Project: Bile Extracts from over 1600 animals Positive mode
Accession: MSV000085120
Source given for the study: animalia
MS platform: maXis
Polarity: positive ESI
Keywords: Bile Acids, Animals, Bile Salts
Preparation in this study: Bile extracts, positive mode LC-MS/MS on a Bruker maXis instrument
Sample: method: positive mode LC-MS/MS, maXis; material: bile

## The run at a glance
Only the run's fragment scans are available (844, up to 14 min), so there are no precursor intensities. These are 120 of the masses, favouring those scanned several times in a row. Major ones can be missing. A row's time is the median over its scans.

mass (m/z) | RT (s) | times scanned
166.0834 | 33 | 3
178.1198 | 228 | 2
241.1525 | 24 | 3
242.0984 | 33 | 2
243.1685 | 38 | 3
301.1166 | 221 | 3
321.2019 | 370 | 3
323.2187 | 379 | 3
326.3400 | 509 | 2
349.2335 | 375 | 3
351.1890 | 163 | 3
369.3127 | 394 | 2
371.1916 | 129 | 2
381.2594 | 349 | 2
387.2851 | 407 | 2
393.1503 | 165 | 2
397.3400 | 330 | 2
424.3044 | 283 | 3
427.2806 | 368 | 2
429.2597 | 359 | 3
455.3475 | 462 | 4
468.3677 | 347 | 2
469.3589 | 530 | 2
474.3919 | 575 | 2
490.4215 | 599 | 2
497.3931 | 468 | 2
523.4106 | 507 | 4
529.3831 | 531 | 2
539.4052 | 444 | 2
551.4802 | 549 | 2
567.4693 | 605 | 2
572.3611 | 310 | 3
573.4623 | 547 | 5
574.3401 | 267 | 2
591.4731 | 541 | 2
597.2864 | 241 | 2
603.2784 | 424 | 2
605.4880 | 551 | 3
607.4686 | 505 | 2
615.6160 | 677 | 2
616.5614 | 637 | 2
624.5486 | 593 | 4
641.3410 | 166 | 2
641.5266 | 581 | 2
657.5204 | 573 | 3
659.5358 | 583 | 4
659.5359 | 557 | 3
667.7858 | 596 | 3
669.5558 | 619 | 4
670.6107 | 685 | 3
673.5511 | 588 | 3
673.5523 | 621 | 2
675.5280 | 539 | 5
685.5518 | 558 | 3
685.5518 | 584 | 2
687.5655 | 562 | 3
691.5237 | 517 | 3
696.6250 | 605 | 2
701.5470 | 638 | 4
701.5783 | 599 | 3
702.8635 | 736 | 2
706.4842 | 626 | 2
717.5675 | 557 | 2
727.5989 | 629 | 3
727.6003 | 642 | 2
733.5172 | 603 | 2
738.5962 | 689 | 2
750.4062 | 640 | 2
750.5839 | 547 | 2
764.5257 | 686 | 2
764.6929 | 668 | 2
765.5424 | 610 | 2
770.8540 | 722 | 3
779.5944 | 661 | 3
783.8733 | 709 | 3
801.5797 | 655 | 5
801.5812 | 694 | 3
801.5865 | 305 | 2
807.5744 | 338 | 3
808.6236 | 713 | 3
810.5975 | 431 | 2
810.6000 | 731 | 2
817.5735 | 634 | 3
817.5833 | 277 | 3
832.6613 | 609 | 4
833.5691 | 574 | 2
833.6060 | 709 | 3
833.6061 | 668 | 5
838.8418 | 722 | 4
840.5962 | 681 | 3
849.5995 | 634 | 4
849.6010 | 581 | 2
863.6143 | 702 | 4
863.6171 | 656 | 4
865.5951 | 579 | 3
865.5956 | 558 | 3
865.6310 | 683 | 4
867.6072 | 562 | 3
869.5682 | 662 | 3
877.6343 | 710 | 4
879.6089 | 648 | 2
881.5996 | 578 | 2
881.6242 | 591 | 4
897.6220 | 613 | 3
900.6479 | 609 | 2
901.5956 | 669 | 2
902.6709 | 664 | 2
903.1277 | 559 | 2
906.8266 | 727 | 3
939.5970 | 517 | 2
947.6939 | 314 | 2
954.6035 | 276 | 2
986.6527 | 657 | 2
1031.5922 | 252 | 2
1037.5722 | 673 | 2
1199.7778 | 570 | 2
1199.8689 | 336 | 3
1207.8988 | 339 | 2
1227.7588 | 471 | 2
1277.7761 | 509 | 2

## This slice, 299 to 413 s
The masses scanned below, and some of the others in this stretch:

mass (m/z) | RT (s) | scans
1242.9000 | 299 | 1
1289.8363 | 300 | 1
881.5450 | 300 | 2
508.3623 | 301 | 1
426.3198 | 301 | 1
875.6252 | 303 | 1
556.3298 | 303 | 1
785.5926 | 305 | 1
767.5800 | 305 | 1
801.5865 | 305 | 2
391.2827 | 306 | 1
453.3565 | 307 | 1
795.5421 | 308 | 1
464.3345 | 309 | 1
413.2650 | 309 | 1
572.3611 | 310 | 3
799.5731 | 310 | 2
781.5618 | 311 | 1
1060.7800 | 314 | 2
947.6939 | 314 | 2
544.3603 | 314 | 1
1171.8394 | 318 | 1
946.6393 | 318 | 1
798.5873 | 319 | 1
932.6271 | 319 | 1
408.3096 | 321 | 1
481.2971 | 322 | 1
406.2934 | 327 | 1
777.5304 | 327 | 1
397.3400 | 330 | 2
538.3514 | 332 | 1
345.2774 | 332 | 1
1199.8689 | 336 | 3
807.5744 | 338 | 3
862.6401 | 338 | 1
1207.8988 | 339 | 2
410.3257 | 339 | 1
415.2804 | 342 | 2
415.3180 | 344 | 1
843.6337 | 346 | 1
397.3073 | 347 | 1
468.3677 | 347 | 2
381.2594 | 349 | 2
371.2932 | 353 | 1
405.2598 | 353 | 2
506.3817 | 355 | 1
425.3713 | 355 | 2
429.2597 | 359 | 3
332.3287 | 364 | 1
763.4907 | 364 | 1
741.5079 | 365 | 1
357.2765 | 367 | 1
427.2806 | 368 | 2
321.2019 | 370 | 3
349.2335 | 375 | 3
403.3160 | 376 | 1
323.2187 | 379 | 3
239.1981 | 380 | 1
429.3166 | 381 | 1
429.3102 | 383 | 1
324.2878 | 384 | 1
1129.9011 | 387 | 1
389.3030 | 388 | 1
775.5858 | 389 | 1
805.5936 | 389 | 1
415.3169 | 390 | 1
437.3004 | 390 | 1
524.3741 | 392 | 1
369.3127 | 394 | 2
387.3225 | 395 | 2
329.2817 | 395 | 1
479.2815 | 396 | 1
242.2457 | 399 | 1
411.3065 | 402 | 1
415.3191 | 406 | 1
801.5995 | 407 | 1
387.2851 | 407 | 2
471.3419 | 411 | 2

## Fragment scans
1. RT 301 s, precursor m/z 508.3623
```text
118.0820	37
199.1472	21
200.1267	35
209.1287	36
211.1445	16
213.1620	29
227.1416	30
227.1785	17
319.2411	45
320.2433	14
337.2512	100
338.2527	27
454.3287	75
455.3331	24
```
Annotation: The ion is C29H50NO6+.

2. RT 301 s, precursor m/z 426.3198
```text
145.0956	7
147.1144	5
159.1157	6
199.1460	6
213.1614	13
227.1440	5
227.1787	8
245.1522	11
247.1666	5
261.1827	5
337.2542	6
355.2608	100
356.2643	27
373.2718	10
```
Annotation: [M+NH4]+ of C24H40O5; probably cholic acid, CC(CCC(=O)O)C1CCC2C3C(O)CC4CC(O)CCC4(C)C3CC(O)C12C or a near isomer. Class: Steroids and steroid derivatives. A better scan would help confirm this.
Candidates for C24H40O5 [M+NH4]+, with the chance of each: 35% cholic acid, CC(CCC(=O)O)C1CCC2C3C(O)CC4CC(O)CCC4(C)C3CC(O)C12C; 18% Muricholic acid, CC(CCC(=O)O)C1CCC2C3C(O)C(O)C4CC(O)CCC4(C)C3CCC12C; 4% CC(CCC(=O)O)C1CC(O)C2C3CCC4CC(O)CCC4(C)C3C(O)CC12C; 43% not listed
Fragment ions: 147.1144: C11H15+; 159.1157: C12H15+; 199.1460: C15H19+; 213.1614: C16H21+; 227.1787: C17H23+; 355.2608: C24H35O2+; 373.2718: C24H37O3+ (2 H2O + NH3 lost)

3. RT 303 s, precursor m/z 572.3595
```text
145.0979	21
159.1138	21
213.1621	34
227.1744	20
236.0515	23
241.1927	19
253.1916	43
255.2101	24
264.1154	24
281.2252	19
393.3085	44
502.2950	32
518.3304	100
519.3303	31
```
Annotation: Ion C30H54NO7S+, likely [M+H]+ of C30H53NO7S; structure open. Class: Steroids and steroid derivatives. A better scan would help confirm this.
Fragment ions: 213.1621: C16H21+; 241.1927: C18H25+; 253.1916: C19H25+; 393.3085: C28H41O+; 502.2950: C29H44NO4S+; 519.3303: C27H51O7S+ (C3H3N lost)

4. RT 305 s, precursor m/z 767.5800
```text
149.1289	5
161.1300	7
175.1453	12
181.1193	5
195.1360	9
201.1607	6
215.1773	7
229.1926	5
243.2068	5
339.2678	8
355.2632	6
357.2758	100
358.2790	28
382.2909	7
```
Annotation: Ion C48H79O7+, likely [M+H]+ of C48H78O7; structure open. Class: Steroids and steroid derivatives.
Candidates for C48H78O7 [M+H]+, with the chance of each: 12% CC(CCC(=O)OC1CCC2(C)C(C1)CC(O)C1C2CCC2(C)C(C(C)CCC(=O)O)CCC12)C1CCC2C3C(O)CC4CC(O)CCC4(C)C3CCC12C; 8% CC(CCC(=O)OC1CCC2(C)C(CCC3C2CC(O)C2(C)C(C(C)CCC(=O)O)CCC32)C1)C1CCC2C3CCC4CC(O)CCC4(C)C3CC(O)C12C; 3% CC(CCC(=O)O)C1CCC2C3C(O)CC4CC(OC(=O)CCC(C)C5CCC6C7CCC8CC(O)CCC8(C)C7CC(O)C56C)CCC4(C)C3CCC12C; 3% CC(CCC(=O)OC1CCC2(C)C(C1)CC(O)C1C2CCC2(C)C(C(C)CCC(=O)O)CCC12)C1CCC2C3CC(O)C4CC(O)CCC4(C)C3CCC12C; 3% CC(CCC(=O)OC1CC2CC(O)CCC2(C)C2CCC3(C)C(C(C)CCC(=O)O)CCC3C12)C1CCC2C3C(O)CC4CC(O)CCC4(C)C3CCC12C; 71% not listed
Fragment ions: 161.1300: C12H17+; 175.1453: C13H19+; 181.1193: C11H17O2+; 195.1360: C12H19O2+; 201.1607: C15H21+; 215.1773: C16H23+; 229.1926: C17H25+; 243.2068: C18H27+; 339.2678: C24H35O+; 357.2758: C24H37O2+

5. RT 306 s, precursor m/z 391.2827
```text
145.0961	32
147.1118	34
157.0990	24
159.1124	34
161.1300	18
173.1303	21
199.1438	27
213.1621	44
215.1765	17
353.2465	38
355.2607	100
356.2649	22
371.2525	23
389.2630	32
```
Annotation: The ion is C24H39O4+. May be an in-source fragment.

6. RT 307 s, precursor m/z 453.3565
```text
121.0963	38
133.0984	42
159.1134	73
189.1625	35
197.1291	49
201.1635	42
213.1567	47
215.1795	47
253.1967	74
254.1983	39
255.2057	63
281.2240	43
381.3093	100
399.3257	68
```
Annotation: The ion is C27H49O5+. Another ion of the same compound would help confirm this. Much of the strong signal is not assigned to this ion.

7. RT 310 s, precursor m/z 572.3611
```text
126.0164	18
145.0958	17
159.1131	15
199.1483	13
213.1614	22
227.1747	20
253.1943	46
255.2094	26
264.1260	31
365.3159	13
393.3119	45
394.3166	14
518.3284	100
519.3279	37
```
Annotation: Ion C30H54NO7S+, likely [M+H]+ of C30H53NO7S; structure open. A better scan would help confirm this.
Candidates for C30H53NO7S [M+H]+, with the chance of each: 10% CC(CCC(C)C1CCC2C3C(O)CC4CC(O)CCC4(C)C3CC(O)C12C)C(C)C(=O)NCCS(=O)(=O)O (in silico); 3% CC(C)C(CCC(C)C1CCC2C3C(O)CC4CC(O)CCC4(C)C3CC(O)C12C)C(=O)NCCS(=O)(=O)O (in silico); 87% not listed
Fragment ions: 126.0164: C5H4NO3+; 199.1483: C12H23S+; 213.1614: C16H21+; 255.2094: C19H27+; 264.1260: C11H22NO4S+; 365.3159: C27H41+; 518.3284: C30H48NO4S+ (3 H2O lost); 519.3279: C27H51O7S+ (C3H3N lost)

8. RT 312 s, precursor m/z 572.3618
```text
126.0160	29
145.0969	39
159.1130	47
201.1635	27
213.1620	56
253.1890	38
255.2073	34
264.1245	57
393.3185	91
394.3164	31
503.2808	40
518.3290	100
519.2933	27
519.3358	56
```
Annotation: Ion C30H54NO7S+, likely [M+H]+ of C30H53NO7S; structure open. Class: Steroids and steroid derivatives. A better scan would help confirm this.
Candidates for C30H53NO7S [M+H]+, with the chance of each: 10% CC(CCC(C)C1CCC2C3C(O)CC4CC(O)CCC4(C)C3CC(O)C12C)C(C)C(=O)NCCS(=O)(=O)O (in silico); 3% CC(C)C(CCC(C)C1CCC2C3C(O)CC4CC(O)CCC4(C)C3CC(O)C12C)C(=O)NCCS(=O)(=O)O (in silico); 87% not listed
Fragment ions: 201.1635: C15H21+; 213.1620: C16H21+; 255.2073: C19H27+; 264.1245: C11H22NO4S+; 518.3290: C30H48NO4S+ (3 H2O lost)

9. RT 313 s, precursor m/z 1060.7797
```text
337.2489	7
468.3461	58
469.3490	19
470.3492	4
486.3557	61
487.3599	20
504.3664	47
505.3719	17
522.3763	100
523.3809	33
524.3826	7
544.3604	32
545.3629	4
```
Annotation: The ion is C60H106N3O12+. Another ion of the same compound would help confirm this.

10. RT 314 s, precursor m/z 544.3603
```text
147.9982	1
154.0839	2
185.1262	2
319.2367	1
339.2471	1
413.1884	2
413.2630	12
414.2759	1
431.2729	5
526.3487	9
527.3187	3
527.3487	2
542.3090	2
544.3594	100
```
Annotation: [M+Na]+ of C30H51NO6; probably Leucocholic acid, CC(C)CC(NC(=O)CCC(C)C1CCC2C3C(O)CC4CC(O)CCC4(C)C3CC(O)C12C)C(=O)O or a near isomer.
Candidates for C30H51NO6 [M+Na]+, with the chance of each: 43% Leucocholic acid, CC(C)CC(NC(=O)CCC(C)C1CCC2C3C(O)CC4CC(O)CCC4(C)C3CC(O)C12C)C(=O)O; 4% CCC(C)C(NC(=O)CCC(C)C1CCC2C3CC(O)C4CC(O)CCC4(C)C3CC(O)C12C)C(=O)O; 4% CCC(C)C(NC(=O)CCC(C)C1C(O)CC2C3C(O)CC4CC(O)CCC4(C)C3CCC21C)C(=O)O (in silico); 4% Ile-CA, CCC(C)C(NC(=O)CCC(C)C1CCC2C3C(O)CC4CC(O)CCC4(C)C3CC(O)C12C)C(=O)O; 45% not listed
Fragment ions: 147.9982: C5H3NNaO3+; 154.0839: C8H12NO2+; 413.2630: C24H38NaO4+; 526.3487: C30H49NNaO5+ (H2O lost); 544.3594: C30H51NNaO6+ precursor

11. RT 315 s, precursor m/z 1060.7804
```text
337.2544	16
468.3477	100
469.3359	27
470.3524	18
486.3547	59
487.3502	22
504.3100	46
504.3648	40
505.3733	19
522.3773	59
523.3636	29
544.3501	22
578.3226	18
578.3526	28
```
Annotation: Elutes with scan 10, and the two masses fit one molecule, C30H51NO6, as [M+Na]+ there and [2M+NH4]+ here. [2M+NH4]+ of C30H51NO6; probably Leucocholic acid, CC(C)CC(NC(=O)CCC(C)C1CCC2C3C(O)CC4CC(O)CCC4(C)C3CC(O)C12C)C(=O)O or a near isomer. Another ion of the same compound would help confirm this.
Fragment ions: 337.2544: C17H37O6+; 468.3477: C23H50NO8+; 486.3547: C30H48NO4+; 504.3648: C30H50NO5+

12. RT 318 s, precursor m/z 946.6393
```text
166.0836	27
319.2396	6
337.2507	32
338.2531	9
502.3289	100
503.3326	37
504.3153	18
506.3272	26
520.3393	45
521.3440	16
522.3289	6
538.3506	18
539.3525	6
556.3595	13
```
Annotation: Ion C57H88NO10+, likely [M+H]+ of C57H87NO10; structure open.
Candidates for C57H87NO10 [M+H]+, with the chance of each: 20% CC(CCC(=O)OC1CCC2(C)C(C1)CC(O)C1C2CC(O)C2(C)C(C(C)CCC(=O)NC(Cc3ccccc3)C(=O)O)CCC12)C1CCC2C3C(O)CC4CC(O)CCC4(C)C3CC(O)C12C (in silico); 80% not listed
Fragment ions: 166.0836: C9H12NO2+; 319.2396: C24H31+; 337.2507: C24H33O+; 504.3153: C25H46NO9+; 506.3272: C25H48NO9+; 556.3595: C33H50NO6+

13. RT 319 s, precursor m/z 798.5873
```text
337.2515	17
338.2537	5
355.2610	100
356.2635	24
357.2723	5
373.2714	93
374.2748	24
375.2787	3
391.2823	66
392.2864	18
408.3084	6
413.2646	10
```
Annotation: The ion is C48H80NO8+. Another ion of the same compound would help confirm this.
Fragment ions: 337.2515: C24H33O+; 355.2610: C24H35O2+; 373.2714: C24H37O3+; 391.2823: C24H39O4+; 408.3084: C24H42NO4+; 413.2646: C26H37O4+

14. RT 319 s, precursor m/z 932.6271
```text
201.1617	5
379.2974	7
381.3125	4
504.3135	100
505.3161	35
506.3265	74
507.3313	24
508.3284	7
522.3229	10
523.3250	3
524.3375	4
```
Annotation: Tentative composition C52H87N2O12+. What was isolated is the M+1 isotope of that ion.

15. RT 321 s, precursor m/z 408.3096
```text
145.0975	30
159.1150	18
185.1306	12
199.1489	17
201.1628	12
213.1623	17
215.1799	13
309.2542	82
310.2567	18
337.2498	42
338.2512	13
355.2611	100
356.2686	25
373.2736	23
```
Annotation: Tentatively 12-Ketolithocholic acid, CC(CCC(=O)O)C1CCC2C3CCC4CC(O)CCC4(C)C3CC(=O)C12C (C24H38O4, [M+NH4]+). Class: Steroids and steroid derivatives.
Candidates for C24H38O4 [M+NH4]+, with the chance of each: 56% 12-Ketolithocholic acid, CC(CCC(=O)O)C1CCC2C3CCC4CC(O)CCC4(C)C3CC(=O)C12C; 7% 7beta-Hydroxy-12-oxo-5beta-cholan-24-oic Acid, CC(CCC(=O)O)C1CCC2C3C(O)CC4CCCCC4(C)C3CC(=O)C12C; 6% 3a,7k-chenodeoxy-cholic-acid, CC(CCC(=O)O)C1CCC2C3C(=O)CC4CC(O)CCC4(C)C3CCC12C; 31% not listed
Fragment ions: 159.1150: C12H15+; 185.1306: C14H17+; 201.1628: C15H21+; 213.1623: C16H21+; 309.2542: C23H33+; 337.2498: C24H33O+; 355.2611: C24H35O2+ (2 H2O + NH3 lost); 373.2736: C24H37O3+ (H2O + NH3 lost)

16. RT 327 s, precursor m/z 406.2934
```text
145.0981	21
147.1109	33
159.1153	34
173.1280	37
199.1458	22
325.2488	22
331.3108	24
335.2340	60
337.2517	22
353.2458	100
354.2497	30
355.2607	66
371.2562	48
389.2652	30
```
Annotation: Ion C24H40NO4+, likely [M+NH4]+ of C24H36O4; structure open.

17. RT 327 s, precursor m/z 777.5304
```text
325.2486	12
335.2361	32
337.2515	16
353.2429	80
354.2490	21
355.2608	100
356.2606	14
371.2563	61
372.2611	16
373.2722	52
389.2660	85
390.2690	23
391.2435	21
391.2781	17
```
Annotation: Comes out with scan 16, and the two masses fit one molecule, C24H36O4, as [M+NH4]+ there and [2M+H]+ here. So this ion is probably C48H73O8+.
Fragment ions: 325.2486: C23H33O+; 335.2361: C24H31O+; 337.2515: C24H33O+; 353.2429: C24H33O2+; 355.2608: C24H35O2+; 371.2563: C24H35O3+; 373.2722: C24H37O3+; 389.2660: C24H37O4+; 391.2435: C23H35O5+; 391.2781: C24H39O4+

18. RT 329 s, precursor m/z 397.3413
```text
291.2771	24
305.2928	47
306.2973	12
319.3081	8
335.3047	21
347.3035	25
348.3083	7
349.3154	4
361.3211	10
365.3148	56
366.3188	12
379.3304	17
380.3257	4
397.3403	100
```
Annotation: Ion C23H45N2O3+, likely [M+H]+ of C23H44N2O3; structure open. A better scan would help confirm this.
Fragment ions: 291.2771: C19H35N2+; 305.2928: C20H37N2+ (C3H8O3 lost); 319.3081: C21H39N2+ (C2H6O3 lost); 335.3047: C21H39N2O+ (C2H6O2 lost); 347.3035: C22H39N2O+; 349.3154: C22H41N2O+ (CH4O2 lost); 361.3211: C23H41N2O+ (2 H2O lost); 365.3148: C22H41N2O2+ (CH4O lost); 379.3304: C23H43N2O2+ (H2O lost); 397.3403: C23H45N2O3+ precursor

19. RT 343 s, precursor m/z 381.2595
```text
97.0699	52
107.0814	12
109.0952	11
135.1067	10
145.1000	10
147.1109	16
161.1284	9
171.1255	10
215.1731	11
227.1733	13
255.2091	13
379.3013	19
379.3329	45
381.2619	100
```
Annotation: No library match. No confident formula. By mass alone: 147.1109 C6H15N2O2+, 145.1000 C11H13+.

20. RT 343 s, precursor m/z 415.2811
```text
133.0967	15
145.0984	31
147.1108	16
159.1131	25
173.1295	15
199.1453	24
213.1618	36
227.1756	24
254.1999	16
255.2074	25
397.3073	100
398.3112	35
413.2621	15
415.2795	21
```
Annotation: The ion is C24H40NaO4+. Class: Steroids and steroid derivatives.
Fragment ions: 213.1618: C16H21+; 415.2795: C24H40NaO4+ precursor

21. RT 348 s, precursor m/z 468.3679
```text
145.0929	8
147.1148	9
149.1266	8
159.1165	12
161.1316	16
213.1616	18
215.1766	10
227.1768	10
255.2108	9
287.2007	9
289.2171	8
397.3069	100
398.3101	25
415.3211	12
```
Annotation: [M+NH4]+ of C27H46O5; probably trihydroxycholestanoic acid, CC(CCCC(C)C1CCC2C3C(O)CC4CC(O)CCC4(C)C3CC(O)C12C)C(=O)O or a near isomer.
Candidates for C27H46O5 [M+NH4]+, with the chance of each: 26% trihydroxycholestanoic acid, CC(CCCC(C)C1CCC2C3C(O)CC4CC(O)CCC4(C)C3CC(O)C12C)C(=O)O; 6% CCCC1C(O)C2C(CC(O)C3(C)C(C(C)CCC(=O)O)CCC23)C2(C)CCC(O)CC12; 5% CC(CCCC(C)C1CC(O)C2C3C(O)CC4CC(O)CCC4(C)C3CCC12C)C(=O)O; 5% CCC1C(O)C2C(CC(O)C3(C)C(C(C)CC(C)C(=O)O)CCC23)C2(C)CCC(O)CC12; 58% not listed
Fragment ions: 147.1148: C11H15+; 159.1165: C12H15+; 161.1316: C12H17+; 213.1616: C16H21+; 215.1766: C16H23+; 227.1768: C17H23+; 397.3069: C27H41O2+

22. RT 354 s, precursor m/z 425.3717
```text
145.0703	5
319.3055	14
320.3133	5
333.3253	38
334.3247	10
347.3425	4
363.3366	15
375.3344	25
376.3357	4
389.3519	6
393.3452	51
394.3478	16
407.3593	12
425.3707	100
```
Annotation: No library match. Candidate ion formulas, none certain: C25H49N2O3+ 0.86. Top candidate: [M+H]+ of C25H48N2O3. Assuming C25H49N2O3+: fragments: 407.3593 C25H47N2O2+, 393.3452 C24H45N2O2+, 389.3519 C25H45N2O+, 375.3344 C24H43N2O+, 363.3366 C23H43N2O+, 333.3253 C22H41N2+, 319.3055 C21H39N2+. Mass differences fit H2O to 407.3593, CH4O to 393.3452.

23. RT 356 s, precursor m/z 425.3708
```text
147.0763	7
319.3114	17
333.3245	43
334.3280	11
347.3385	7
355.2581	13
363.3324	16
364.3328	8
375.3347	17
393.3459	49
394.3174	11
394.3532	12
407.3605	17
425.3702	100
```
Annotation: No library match. Candidate ion formulas, none certain: C25H49N2O3+ 0.83. Top candidate: [M+H]+ of C25H48N2O3. Assuming C25H49N2O3+: assigned ions: 407.3605 C25H47N2O2+, 393.3459 C24H45N2O2+, 375.3347 C24H43N2O+, 363.3324 C23H43N2O+, 347.3385 C23H43N2+, 333.3245 C22H41N2+, 147.0763 C5H11N2O3+.

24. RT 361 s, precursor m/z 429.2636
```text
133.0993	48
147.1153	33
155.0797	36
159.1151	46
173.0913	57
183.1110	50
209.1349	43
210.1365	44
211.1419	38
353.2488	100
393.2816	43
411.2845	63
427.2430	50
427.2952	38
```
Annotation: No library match. No confident formula. Mass differences fit HCl to 393.2816. By mass alone: 147.1153 C11H15+.

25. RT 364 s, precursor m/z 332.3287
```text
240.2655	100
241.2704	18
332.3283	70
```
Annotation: [M]+ of C23H42N: Benzyl-dimethyl-tetradecylammonium, CCCCCCCCCCCCCC[N+](C)(C)Cc1ccccc1, or an isomer much like it. Class: Benzene and substituted derivatives.
Fragment ions: 240.2655: C16H34N+ (C7H8 lost); 332.3283: C23H42N+ precursor

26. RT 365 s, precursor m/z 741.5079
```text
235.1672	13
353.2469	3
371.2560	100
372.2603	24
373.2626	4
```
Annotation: C24H34O3, seen as [2M+H]+. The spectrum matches 3-Oxochola-4,6-dien-24-oic Acid, C1=C2C=CC3C(CCC4(C)C(C(C)CCC(=O)O)CCC34)C2(C)CCC1=O (MSI level 2).
Fragment ions: 235.1672: C15H23O2+; 353.2469: C24H33O2+ (piece *C(=O)CCC(C)C1CCC2C3C=CC4=CC(=O)CCC4(C)C3CCC12C); 371.2560: C24H35O3+

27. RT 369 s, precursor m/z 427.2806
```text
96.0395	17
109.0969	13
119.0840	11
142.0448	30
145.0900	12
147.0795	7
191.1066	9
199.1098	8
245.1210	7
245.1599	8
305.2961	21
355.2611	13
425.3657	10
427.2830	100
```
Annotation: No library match. No confident formula.

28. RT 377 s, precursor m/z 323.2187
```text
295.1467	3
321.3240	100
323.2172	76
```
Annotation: Tentative composition C19H31O4+. A better scan would help confirm this. Much of the strong signal is not assigned to this ion.

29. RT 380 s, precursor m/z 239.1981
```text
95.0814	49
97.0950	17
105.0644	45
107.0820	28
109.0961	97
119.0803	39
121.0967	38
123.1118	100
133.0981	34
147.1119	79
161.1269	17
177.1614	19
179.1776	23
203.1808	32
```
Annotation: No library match. No confident formula.

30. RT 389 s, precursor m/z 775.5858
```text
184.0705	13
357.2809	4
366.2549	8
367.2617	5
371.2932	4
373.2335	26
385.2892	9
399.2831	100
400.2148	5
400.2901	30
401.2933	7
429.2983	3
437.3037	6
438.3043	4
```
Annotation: Tentative composition C48H80NaO6+. Another ion of the same compound would help confirm this.
Fragment ions: 367.2617: C25H35O2+; 371.2932: C25H39O2+; 437.3037: C29H41O3+

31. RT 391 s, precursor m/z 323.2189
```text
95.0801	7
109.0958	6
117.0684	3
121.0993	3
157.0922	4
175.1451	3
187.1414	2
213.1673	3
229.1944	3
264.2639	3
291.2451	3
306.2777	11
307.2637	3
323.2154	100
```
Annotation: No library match. No confident formula.

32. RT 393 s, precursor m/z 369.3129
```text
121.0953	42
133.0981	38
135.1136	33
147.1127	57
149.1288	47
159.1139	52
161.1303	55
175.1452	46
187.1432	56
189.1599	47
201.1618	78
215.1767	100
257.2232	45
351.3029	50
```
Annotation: The ion is C26H41O+. A better scan would help confirm this. Much of the strong signal is not assigned to this ion.

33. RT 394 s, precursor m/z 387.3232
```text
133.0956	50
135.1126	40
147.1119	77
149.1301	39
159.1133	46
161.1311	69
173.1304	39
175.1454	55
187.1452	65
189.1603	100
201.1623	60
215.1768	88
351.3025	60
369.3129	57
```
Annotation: The ion is C26H43O2+. Class: Steroids and steroid derivatives.
Candidates, with the chance of each: 8% CC(O)C(O)CCC(C)C1CCC2C3C(O)CC4CC(O)CCC4(C)C3CCC12C as [M+H-2H2O]+ (in silico); 4% CCC(=O)CCC(C)C1CCC2C3CC=C4CC(O)CCC4(C)C3CCC12C as [M+H]+; 4% CC(CCC(O)CCO)C1CCC2C3C(O)CC4CC(O)CCC4(C)C3CCC12C as [M+H-2H2O]+ (in silico); 3% CC(=O)CCCC(C)C1CCC2C3CC=C4CC(O)CCC4(C)C3CCC12C as [M+H]+; 81% not listed
Fragment ions: 149.1301: C11H17+; 161.1311: C12H17+; 173.1304: C13H17+; 175.1454: C13H19+; 187.1452: C14H19+; 201.1623: C15H21+; 215.1768: C16H23+; 351.3025: C26H39+ (2 H2O lost); 369.3129: C26H41O+ (H2O lost)

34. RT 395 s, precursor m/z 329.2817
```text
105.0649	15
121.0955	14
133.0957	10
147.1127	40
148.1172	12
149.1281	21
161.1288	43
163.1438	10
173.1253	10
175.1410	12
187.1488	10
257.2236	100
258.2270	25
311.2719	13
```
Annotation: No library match. No confident formula. By mass alone: 121.0955 C4H13N2O2+.

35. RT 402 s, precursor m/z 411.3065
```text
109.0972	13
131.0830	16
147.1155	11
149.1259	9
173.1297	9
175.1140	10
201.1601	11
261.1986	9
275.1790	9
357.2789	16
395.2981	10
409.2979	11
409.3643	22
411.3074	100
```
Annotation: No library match. No confident formula. By mass alone: 149.1259 C6H17N2O2+, 147.1155 C11H15+.

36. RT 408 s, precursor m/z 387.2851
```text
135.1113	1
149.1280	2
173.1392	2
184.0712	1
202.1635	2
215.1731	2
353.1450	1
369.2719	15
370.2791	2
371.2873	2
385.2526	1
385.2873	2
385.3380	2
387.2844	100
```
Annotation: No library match. Candidate ion formulas, none certain: C20H39N2O5+ 0.74. Top candidate: [M+H]+ of C20H38N2O5. Assuming C20H39N2O5+: peaks explained: 369.2719 C20H37N2O4+, 215.1731 C11H23N2O2+, 149.1280 C6H17N2O2+, 135.1113 C5H15N2O2+. Mass differences fit H2O to 369.2719.

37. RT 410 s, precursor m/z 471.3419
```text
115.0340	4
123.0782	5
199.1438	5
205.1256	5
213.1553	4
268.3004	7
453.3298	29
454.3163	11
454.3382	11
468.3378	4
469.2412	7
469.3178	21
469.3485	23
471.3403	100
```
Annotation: Tentative composition C30H47O4+. A better scan would help confirm this.

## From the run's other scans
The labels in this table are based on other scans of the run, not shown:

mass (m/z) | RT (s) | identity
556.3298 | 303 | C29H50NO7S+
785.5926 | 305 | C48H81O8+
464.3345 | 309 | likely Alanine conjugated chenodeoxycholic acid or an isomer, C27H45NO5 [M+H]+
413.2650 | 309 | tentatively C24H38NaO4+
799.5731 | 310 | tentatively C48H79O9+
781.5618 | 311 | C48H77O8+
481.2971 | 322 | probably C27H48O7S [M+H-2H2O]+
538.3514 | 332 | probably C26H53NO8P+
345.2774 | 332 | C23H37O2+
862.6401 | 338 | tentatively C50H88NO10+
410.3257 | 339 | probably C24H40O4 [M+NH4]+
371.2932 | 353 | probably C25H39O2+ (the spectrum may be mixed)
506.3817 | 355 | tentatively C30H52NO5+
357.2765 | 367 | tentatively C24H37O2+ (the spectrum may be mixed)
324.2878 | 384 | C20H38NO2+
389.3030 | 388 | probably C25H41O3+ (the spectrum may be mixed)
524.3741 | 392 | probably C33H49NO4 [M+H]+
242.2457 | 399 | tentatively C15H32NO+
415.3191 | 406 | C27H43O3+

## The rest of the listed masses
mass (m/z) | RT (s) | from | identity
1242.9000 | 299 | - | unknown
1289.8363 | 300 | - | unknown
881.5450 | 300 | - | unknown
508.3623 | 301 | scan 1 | probably C29H50NO6+
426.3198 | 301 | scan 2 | likely cholic acid or an isomer, C24H40O5 [M+NH4]+
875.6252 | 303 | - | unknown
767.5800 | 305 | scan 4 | probably C48H78O7 [M+H]+
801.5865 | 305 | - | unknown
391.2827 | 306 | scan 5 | probably C24H39O4+
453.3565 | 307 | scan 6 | probably C27H49O5+ (the spectrum may be mixed)
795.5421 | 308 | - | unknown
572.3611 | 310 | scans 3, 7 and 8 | probably C30H53NO7S [M+H]+
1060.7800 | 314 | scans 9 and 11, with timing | probably [2M+NH4]+ of the molecule that gives 544.3603 (likely Leucocholic acid or an isomer)
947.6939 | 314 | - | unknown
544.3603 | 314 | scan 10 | likely Leucocholic acid or an isomer, C30H51NO6 [M+Na]+
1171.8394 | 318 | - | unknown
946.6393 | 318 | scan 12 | probably C57H87NO10 [M+H]+
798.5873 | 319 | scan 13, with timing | probably [2M+NH4]+ of the molecule that gives 408.3096 (tentatively 12-Ketolithocholic acid)
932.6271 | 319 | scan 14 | perhaps an isotope peak of C52H87N2O12+
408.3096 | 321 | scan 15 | tentatively 12-Ketolithocholic acid, C24H38O4 [M+NH4]+
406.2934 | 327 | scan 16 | probably C24H36O4 [M+NH4]+
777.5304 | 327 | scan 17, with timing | probably [2M+H]+ of the molecule that gives 406.2934 (C24H36O4)
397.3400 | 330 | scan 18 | probably C23H44N2O3 [M+H]+
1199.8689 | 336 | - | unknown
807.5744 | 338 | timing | probably [2M+Na]+ of the molecule that gives 410.3257 (C24H40O4)
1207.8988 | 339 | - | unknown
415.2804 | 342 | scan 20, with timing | probably [M+Na]+ of the molecule that gives 410.3257 (C24H40O4)
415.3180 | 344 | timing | probably [M+H-2H2O]+ of the molecule that gives 468.3677 (likely trihydroxycholestanoic acid or an isomer)
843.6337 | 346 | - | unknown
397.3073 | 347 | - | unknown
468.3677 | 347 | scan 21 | likely trihydroxycholestanoic acid or an isomer, C27H46O5 [M+NH4]+
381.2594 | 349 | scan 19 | unknown
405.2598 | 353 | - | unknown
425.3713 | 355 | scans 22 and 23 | unknown
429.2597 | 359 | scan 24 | unknown
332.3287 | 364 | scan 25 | Benzyl-dimethyl-tetradecylammonium or an isomer, C23H42N [M]+, usually a lab contaminant
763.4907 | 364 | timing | probably [2M+Na]+ of the molecule that gives 741.5079 (putatively 3-Oxochola-4,6-dien-24-oic Acid)
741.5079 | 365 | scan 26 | putatively 3-Oxochola-4,6-dien-24-oic Acid, C24H34O3 [2M+H]+
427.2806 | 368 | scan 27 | unknown
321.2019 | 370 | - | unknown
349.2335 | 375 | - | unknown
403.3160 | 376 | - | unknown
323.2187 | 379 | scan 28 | tentatively C19H31O4+ (the spectrum may be mixed)
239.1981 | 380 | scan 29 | unknown
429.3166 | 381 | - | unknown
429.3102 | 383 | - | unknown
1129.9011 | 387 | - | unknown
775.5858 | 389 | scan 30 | tentatively C48H80NaO6+
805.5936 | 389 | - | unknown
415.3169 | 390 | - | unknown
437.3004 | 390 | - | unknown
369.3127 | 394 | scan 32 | probably C26H41O+ (the spectrum may be mixed)
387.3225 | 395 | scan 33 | C26H43O2+
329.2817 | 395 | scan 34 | unknown
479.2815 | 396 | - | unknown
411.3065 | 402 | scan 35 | unknown
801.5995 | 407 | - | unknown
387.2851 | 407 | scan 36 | unknown
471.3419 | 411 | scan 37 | tentatively C30H47O4+

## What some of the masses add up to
- At 314 s, 2 masses probably come from one molecule, likely Leucocholic acid or an isomer (C30H51NO6): 544.3603 [M+Na]+ and 1060.7800 [2M+NH4]+.
- At 321 s, 2 masses probably come from one molecule, tentatively 12-Ketolithocholic acid (C24H38O4): 408.3096 [M+NH4]+ and 798.5873 [2M+NH4]+.
- At 327 s, 2 masses probably come from one molecule, C24H36O4: 406.2934 [M+NH4]+ and 777.5304 [2M+H]+.
- At 339 s, 3 masses probably come from one molecule, C24H40O4: 410.3257 [M+NH4]+, 415.2804 [M+Na]+ and 807.5744 [2M+Na]+.
- At 347 s, 2 masses probably come from one molecule, likely trihydroxycholestanoic acid or an isomer (C27H46O5): 468.3677 [M+NH4]+ and 415.3180 [M+H-2H2O]+.
- At 365 s, 2 masses probably come from one molecule, putatively 3-Oxochola-4,6-dien-24-oic Acid (C24H34O3): 741.5079 [2M+H]+ and 763.4907 [2M+Na]+.